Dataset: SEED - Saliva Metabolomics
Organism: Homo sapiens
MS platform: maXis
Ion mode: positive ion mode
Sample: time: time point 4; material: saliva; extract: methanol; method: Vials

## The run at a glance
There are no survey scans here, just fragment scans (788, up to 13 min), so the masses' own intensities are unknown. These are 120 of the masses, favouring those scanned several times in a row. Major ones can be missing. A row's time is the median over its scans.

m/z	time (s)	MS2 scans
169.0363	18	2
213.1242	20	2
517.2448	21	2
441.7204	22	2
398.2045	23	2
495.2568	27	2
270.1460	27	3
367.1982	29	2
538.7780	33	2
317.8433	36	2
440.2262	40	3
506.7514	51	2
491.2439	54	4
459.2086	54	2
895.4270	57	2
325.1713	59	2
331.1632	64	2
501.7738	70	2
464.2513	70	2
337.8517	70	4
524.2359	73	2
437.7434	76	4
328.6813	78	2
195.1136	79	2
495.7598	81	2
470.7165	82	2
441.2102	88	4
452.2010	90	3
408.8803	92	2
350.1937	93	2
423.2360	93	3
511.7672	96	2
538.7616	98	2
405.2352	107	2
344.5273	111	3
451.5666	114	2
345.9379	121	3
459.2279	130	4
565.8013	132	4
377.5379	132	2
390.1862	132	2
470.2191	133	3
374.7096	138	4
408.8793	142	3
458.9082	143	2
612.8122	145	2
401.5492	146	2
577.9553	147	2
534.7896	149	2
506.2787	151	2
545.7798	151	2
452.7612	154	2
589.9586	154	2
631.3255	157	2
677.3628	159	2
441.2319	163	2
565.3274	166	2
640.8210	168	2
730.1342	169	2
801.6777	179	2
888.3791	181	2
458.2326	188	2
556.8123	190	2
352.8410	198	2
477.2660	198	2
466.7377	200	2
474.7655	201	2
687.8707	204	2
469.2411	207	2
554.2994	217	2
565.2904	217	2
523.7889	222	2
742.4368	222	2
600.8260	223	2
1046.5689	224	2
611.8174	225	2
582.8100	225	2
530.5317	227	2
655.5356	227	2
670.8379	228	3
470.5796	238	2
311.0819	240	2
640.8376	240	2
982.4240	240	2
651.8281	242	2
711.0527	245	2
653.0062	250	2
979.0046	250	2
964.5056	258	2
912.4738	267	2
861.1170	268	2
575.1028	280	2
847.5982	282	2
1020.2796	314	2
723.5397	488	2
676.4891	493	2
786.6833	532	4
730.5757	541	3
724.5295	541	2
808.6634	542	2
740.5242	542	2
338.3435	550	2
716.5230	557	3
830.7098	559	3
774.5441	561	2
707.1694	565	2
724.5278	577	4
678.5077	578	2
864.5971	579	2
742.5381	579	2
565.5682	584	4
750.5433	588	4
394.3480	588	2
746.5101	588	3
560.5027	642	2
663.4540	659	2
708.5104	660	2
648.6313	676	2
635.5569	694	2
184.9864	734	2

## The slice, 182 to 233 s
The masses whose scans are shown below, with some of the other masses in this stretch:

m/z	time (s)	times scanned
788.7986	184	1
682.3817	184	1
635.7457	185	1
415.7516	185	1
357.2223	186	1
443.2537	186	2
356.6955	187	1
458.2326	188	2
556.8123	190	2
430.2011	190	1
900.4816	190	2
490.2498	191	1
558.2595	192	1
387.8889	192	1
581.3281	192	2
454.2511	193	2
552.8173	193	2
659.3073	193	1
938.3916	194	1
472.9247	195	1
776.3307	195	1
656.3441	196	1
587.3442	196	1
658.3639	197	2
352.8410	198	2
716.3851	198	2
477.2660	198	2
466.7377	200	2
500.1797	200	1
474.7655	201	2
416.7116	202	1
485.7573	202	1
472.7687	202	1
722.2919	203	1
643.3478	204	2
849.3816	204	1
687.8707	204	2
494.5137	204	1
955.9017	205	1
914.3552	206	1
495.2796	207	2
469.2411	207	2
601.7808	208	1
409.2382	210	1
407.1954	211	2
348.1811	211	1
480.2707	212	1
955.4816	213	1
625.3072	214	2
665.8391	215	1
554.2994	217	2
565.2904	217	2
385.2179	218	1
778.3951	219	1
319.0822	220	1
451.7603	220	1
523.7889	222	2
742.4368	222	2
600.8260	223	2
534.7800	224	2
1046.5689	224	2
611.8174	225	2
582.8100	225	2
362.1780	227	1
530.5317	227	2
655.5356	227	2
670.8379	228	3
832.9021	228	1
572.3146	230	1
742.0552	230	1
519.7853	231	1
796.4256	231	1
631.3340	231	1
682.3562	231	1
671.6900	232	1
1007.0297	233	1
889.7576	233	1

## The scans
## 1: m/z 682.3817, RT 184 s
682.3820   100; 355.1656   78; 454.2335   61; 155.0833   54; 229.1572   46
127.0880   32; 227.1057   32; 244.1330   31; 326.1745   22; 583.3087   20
By mass alone: 127.0880 C6H11N2O+. Formula: undetermined. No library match.

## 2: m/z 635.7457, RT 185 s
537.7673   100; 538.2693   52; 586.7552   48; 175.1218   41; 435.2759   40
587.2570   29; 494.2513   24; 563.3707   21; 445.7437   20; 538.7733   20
Mass differences fit H3PO4 to 537.7673. Formula: undetermined. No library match.

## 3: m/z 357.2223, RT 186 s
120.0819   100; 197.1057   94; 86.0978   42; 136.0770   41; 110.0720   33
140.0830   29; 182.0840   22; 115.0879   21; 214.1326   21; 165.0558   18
By mass alone: 120.0819 C8H10N+, 115.0879 C5H11N2O+, 86.0978 C5H12N+. Possible markers: 120.0819 (phenylalanine immonium), 86.0978 (leucine or isoleucine immonium). Formula candidates: C18H33N2O3S+, score 0.17. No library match.

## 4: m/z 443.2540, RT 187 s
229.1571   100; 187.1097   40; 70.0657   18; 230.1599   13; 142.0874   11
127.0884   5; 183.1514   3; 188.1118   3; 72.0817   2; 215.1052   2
Likely formula C20H34N4O7 ([M+H]+, ion C20H35N4O7+). This scan alone may not settle the call.
Peaks:
  229.1571 = C11H21N2O3+
  187.1097 = C8H15N2O3+
  142.0874 = C7H12NO2+
  127.0884 = C6H11N2O+
  70.0657 = C4H8N+

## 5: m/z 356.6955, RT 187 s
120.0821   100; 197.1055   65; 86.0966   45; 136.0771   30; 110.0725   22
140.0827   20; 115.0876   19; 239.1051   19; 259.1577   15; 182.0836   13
By mass alone: 136.0771 C8H10NO+, 120.0821 C8H10N+, 115.0876 C5H11N2O+, 86.0966 C5H12N+. Possible markers: 136.0771 (tyrosine immonium), 120.0821 (phenylalanine immonium), 86.0966 (leucine or isoleucine immonium). Formula: undetermined. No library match.

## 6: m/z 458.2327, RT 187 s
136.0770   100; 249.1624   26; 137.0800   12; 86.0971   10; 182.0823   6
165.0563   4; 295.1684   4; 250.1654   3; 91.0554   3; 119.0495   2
Likely formula C24H31N3O6 ([M+H]+, ion C24H32N3O6+). Class: Polypeptides. This scan alone may not settle the call.
Peaks:
  182.0823 = C9H12NO3+
  136.0770 = C8H10NO+
  86.0971 = C5H12N+

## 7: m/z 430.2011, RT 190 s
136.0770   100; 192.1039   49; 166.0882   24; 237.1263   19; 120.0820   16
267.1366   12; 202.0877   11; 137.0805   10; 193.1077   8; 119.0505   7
[M+H]+ of C22H27N3O6; a weak lead is Tyr-Thr-Phe, CC(O)C(NC(=O)C(N)Cc1ccc(O)cc1)C(=O)NC(Cc1ccccc1)C(=O)O or something close to it. Class: Carboxylic acids and derivatives. This scan alone may not settle the call.
Peaks:
  202.0877 = C12H12NO2+
  192.1039 = C11H14NO2+
  166.0882 = C9H12NO2+
  136.0770 = C8H10NO+
  120.0820 = C8H10N+
  119.0505 = C8H7O+

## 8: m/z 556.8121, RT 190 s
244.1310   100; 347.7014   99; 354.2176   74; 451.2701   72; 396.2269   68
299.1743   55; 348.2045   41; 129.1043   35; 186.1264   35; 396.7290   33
Formula: undetermined. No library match.

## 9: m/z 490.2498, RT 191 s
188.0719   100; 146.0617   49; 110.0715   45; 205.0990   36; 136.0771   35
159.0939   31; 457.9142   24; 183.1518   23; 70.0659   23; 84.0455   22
By mass alone: 136.0771 C8H10NO+, 84.0455 C4H6NO+, 70.0659 C4H8N+. Possible markers: 136.0771 (tyrosine immonium), 84.0455 (glutamate or glutamine fragment), 70.0659 (proline immonium). Formula: undetermined. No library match.

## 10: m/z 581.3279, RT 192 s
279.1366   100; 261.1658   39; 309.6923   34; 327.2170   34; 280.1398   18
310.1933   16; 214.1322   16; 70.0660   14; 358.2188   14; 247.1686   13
By mass alone: 70.0660 C4H8N+. Formula: undetermined. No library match.

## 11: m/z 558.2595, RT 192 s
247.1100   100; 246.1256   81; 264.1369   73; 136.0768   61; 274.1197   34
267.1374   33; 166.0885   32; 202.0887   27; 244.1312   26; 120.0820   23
Likely formula C27H35N5O8 ([M+H]+, ion C27H36N5O8+). This scan alone may not settle the call.
Peaks:
  274.1197 = C14H16N3O3+
  247.1100 = C13H15N2O3+
  246.1256 = C13H16N3O2+
  244.1312 = C10H18N3O4+
  202.0887 = C12H12NO2+
  136.0768 = C8H10NO+
  120.0820 = C8H10N+
Ranked candidates for C27H35N5O8 [M+H]+:
  CC(O)C(NC(=O)C(Cc1ccc(O)cc1)NC(=O)C(N)CCC(N)=O)C(=O)NC(Cc1ccccc1)C(=O)O (in silico): 0.19
  none of these: 0.81

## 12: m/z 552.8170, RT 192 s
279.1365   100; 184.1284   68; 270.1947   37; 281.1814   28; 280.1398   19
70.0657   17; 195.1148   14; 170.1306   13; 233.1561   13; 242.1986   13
By mass alone: 70.0657 C4H8N+. Possible markers: 70.0657 (proline immonium). Formula: undetermined. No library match.

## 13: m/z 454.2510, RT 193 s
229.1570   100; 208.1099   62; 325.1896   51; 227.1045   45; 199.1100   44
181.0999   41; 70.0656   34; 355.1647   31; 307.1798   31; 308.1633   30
By mass alone: 70.0656 C4H8N+. Possible markers: 70.0656 (proline immonium). Formula: undetermined. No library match.

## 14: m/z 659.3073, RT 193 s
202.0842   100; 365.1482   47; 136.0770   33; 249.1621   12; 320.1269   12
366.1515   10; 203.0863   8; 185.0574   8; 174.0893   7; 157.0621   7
Likely formula C31H42N6O10 ([M+H]+, ion C31H43N6O10+). Class: Polypeptides.
Peaks:
  249.1621 = C14H21N2O2+
  157.0621 = C6H9N2O3+
  136.0770 = C8H10NO+
Ranked candidates for C31H42N6O10 [M+H]+:
  CC(C)CC(NC(=O)C(Cc1ccc(O)cc1)NC(=O)C(CC(N)=O)NC(=O)C(N)CO)C(=O)NC(Cc1ccc(O)cc1)C(=O)O (in silico): 0.11
  none of these: 0.89

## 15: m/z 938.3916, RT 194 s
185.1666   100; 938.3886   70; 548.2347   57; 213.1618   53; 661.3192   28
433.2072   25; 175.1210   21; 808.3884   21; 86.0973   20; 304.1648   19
By mass alone: 86.0973 C5H12N+. Possible markers: 86.0973 (leucine or isoleucine immonium). Formula: undetermined. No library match.

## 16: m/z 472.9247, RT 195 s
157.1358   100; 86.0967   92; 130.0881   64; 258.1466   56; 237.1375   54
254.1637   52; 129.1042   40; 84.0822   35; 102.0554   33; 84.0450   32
By mass alone: 130.0881 C6H12NO2+, 102.0554 C4H8NO2+, 86.0967 C5H12N+, 84.0822 C5H10N+, 84.0450 C4H6NO+. Possible markers: 86.0967 (leucine or isoleucine immonium), 84.0822 (lysine or pipecolate immonium), 84.0450 (glutamate or glutamine fragment). Formula: undetermined. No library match.

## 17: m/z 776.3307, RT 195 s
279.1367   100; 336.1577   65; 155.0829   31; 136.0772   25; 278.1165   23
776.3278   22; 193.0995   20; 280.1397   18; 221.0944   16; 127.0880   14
Likely formula C38H45N7O11 ([M+H]+, ion C38H46N7O11+).
Peaks:
  776.3278 = C38H46N7O11+ (precursor)
  221.0944 = C11H13N2O3+
  193.0995 = C10H13N2O2+
  136.0772 = C8H10NO+
  127.0880 = C6H11N2O+
Ranked candidates for C38H45N7O11 [M+H]+:
  NCC(=O)NC(Cc1ccc(O)cc1)C(=O)NCC(=O)NC(Cc1ccc(O)cc1)C(=O)NCC(=O)N1CCCC1C(=O)NC(Cc1ccc(O)cc1)C(=O)O (in silico): 0.08
  NC(Cc1ccc(O)cc1)C(=O)NCC(=O)NCC(=O)NC(Cc1ccc(O)cc1)C(=O)NCC(=O)N1CCCC1C(=O)NC(Cc1ccc(O)cc1)C(=O)O (in silico): 0.06
  none of these: 0.86

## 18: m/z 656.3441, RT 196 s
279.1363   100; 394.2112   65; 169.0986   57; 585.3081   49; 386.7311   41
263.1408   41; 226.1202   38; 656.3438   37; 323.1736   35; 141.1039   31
Likely formula C32H45N7O8 ([M+H]+, ion C32H46N7O8+). This scan alone may not settle the call.
Peaks:
  656.3438 = C32H46N7O8+ (precursor)
  585.3081 = C29H41N6O7+ (C3H5NO lost)
  263.1408 = C14H19N2O3+
  169.0986 = C8H13N2O2+
  141.1039 = C7H13N2O+
Ranked candidates for C32H45N7O8 [M+H]+:
  CC(N)C(=O)N1CCCC1C(=O)N1CCCC1C(=O)NC(CCC(N)=O)C(=O)N1CCCC1C(=O)NC(Cc1ccccc1)C(=O)O (in silico): 0.16
  none of these: 0.84

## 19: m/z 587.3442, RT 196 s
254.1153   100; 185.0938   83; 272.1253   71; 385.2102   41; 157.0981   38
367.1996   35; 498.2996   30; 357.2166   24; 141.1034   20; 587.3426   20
Likely formula C26H46N6O9 ([M+H]+, ion C26H47N6O9+). Class: Polypeptides. This scan alone may not settle the call.
Peaks:
  587.3426 = C26H47N6O9+ (precursor)
  385.2102 = C17H29N4O6+
  357.2166 = C16H29N4O5+
  272.1253 = C11H18N3O5+
  254.1153 = C11H16N3O4+
  185.0938 = C8H13N2O3+
  157.0981 = C7H13N2O2+
  141.1034 = C7H13N2O+

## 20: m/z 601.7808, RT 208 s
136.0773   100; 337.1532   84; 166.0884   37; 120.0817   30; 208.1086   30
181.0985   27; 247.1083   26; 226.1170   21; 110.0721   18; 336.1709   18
By mass alone: 136.0773 C8H10NO+, 120.0817 C8H10N+. Possible markers: 136.0773 (tyrosine immonium), 120.0817 (phenylalanine immonium). Formula: undetermined. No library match.

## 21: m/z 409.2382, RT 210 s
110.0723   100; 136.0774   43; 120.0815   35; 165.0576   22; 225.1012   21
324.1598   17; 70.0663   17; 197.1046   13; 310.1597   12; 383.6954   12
By mass alone: 120.0815 C8H10N+, 70.0663 C4H8N+. Possible markers: 120.0815 (phenylalanine immonium), 70.0663 (proline immonium). Formula: undetermined. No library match.

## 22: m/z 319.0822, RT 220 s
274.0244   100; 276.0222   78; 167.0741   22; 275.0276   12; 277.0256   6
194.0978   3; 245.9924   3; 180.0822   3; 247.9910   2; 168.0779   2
Brompheniramine, CN(C)CCC(c1ccc(Br)cc1)c1ccccn1; C16H19BrN2, [M+H]+. No standard was run. Class: Pyridines and derivatives.
Peaks:
  274.0244 = C14H13BrN+ (C2H7N lost)
Ranked candidates for C16H19BrN2 [M+H]+:
  Brompheniramine, CN(C)CCC(c1ccc(Br)cc1)c1ccccn1: 1.00
  none of these: 0.00

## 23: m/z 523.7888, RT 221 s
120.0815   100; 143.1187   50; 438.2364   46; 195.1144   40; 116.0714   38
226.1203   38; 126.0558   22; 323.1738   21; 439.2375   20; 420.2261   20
By mass alone: 120.0815 C8H10N+, 116.0714 C5H10NO2+. Possible markers: 120.0815 (phenylalanine immonium). Formula: undetermined. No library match.

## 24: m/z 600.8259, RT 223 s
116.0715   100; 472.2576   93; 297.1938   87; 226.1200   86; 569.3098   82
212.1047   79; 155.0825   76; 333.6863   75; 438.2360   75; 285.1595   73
By mass alone: 116.0715 C5H10NO2+. Formula: undetermined. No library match.

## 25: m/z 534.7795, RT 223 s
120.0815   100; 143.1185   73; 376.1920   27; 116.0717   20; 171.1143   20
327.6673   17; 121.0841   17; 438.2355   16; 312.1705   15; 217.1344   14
By mass alone: 120.0815 C8H10N+, 116.0717 C5H10NO2+. Possible markers: 120.0815 (phenylalanine immonium). Formula: undetermined. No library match.

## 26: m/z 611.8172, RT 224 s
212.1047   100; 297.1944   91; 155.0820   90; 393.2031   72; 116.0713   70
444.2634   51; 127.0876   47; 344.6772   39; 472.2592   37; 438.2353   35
By mass alone: 116.0713 C5H10NO2+. Formula: undetermined. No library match.

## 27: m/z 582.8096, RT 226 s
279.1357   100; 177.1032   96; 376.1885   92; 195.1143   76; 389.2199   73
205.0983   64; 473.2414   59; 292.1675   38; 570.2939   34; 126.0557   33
Formula: undetermined. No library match.

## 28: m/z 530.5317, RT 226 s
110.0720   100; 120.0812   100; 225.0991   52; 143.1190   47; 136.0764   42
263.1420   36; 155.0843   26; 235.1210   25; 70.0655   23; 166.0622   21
By mass alone: 120.0812 C8H10N+, 70.0655 C4H8N+. Possible markers: 120.0812 (phenylalanine immonium), 70.0655 (proline immonium). Formula: undetermined. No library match.

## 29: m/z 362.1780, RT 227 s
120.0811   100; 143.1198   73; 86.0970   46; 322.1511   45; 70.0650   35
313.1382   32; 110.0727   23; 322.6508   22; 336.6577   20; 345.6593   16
By mass alone: 143.1198 C7H15N2O+, 120.0811 C8H10N+, 86.0970 C5H12N+, 70.0650 C4H8N+. Possible markers: 120.0811 (phenylalanine immonium), 86.0970 (leucine or isoleucine immonium), 70.0650 (proline immonium). Formula: undetermined. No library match.

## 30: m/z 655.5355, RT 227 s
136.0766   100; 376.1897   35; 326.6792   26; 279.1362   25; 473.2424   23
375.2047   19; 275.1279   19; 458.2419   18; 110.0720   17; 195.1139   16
Formula: undetermined. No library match.

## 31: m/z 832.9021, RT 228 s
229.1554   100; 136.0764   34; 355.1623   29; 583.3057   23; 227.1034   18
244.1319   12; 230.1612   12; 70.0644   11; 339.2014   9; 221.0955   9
By mass alone: 70.0644 C4H8N+. Formula: undetermined. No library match.

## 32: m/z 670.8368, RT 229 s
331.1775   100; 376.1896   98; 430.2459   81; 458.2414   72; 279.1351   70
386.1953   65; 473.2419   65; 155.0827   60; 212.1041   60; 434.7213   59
Formula: undetermined. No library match.

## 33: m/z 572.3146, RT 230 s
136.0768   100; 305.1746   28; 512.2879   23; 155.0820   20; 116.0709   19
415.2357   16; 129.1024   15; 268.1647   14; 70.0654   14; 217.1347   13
By mass alone: 116.0709 C5H10NO2+, 70.0654 C4H8N+. Formula: undetermined. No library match.

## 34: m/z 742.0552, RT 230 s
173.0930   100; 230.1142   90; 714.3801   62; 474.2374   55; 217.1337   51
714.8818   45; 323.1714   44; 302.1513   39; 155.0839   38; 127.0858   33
Formula: undetermined. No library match.

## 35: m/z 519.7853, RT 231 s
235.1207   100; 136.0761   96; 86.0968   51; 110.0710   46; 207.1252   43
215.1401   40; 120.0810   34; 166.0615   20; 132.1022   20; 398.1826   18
By mass alone: 120.0810 C8H10N+, 86.0968 C5H12N+. Possible markers: 120.0810 (phenylalanine immonium), 86.0968 (leucine or isoleucine immonium). Formula: undetermined. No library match.

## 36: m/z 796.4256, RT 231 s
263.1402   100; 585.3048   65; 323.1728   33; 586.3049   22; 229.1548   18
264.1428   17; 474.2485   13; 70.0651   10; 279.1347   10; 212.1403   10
Best ion formula, uncertain: C40H58N7O10+.
Peaks:
  263.1402 = C14H19N2O3+
  229.1548 = C11H21N2O3+
  212.1403 = C10H18N3O2+
  70.0651 = C4H8N+

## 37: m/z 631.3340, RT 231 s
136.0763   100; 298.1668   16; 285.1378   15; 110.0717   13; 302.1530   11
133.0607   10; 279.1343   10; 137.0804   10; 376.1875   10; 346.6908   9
Formula: undetermined. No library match.

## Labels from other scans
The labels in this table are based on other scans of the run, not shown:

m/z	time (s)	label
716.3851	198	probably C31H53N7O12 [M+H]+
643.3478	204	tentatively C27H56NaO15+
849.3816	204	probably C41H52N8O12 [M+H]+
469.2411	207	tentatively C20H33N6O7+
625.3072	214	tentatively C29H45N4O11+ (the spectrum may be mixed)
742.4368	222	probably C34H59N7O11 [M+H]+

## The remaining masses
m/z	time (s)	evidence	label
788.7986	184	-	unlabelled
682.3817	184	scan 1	unlabelled
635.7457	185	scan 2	unlabelled
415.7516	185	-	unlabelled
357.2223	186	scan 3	unlabelled
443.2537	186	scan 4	probably C20H34N4O7 [M+H]+
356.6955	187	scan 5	unlabelled
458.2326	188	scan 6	probably C24H31N3O6 [M+H]+
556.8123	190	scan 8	unlabelled
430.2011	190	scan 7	tentatively Tyr-Thr-Phe or an isomer, C22H27N3O6 [M+H]+
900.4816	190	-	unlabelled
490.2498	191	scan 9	unlabelled
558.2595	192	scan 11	probably C27H35N5O8 [M+H]+
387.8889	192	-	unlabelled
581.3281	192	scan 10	unlabelled
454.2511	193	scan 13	unlabelled
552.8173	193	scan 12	unlabelled
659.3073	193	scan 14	probably C31H42N6O10 [M+H]+
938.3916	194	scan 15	unlabelled
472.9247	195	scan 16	unlabelled
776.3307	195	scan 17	probably C38H45N7O11 [M+H]+
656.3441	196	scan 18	probably C32H45N7O8 [M+H]+
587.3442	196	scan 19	probably C26H46N6O9 [M+H]+
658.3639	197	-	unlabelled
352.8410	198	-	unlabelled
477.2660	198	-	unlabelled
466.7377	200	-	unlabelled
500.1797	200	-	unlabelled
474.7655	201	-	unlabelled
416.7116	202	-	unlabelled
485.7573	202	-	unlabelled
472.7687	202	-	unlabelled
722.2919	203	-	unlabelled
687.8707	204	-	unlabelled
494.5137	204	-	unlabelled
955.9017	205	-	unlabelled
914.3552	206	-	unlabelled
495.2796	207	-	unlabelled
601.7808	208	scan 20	unlabelled
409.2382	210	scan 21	unlabelled
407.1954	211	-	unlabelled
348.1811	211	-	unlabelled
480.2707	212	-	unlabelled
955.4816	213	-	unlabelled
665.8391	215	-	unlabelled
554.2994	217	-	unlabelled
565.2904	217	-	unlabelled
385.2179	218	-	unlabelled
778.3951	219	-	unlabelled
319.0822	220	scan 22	Brompheniramine, C16H19BrN2 [M+H]+
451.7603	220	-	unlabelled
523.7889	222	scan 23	unlabelled
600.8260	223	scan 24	unlabelled
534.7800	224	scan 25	unlabelled
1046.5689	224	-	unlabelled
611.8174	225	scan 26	unlabelled
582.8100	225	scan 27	unlabelled
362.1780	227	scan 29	unlabelled
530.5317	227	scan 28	unlabelled
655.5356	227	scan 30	unlabelled
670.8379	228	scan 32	unlabelled
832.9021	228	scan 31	unlabelled
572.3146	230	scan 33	unlabelled
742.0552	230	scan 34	unlabelled
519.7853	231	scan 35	unlabelled
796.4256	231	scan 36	tentatively C40H58N7O10+
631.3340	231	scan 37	unlabelled
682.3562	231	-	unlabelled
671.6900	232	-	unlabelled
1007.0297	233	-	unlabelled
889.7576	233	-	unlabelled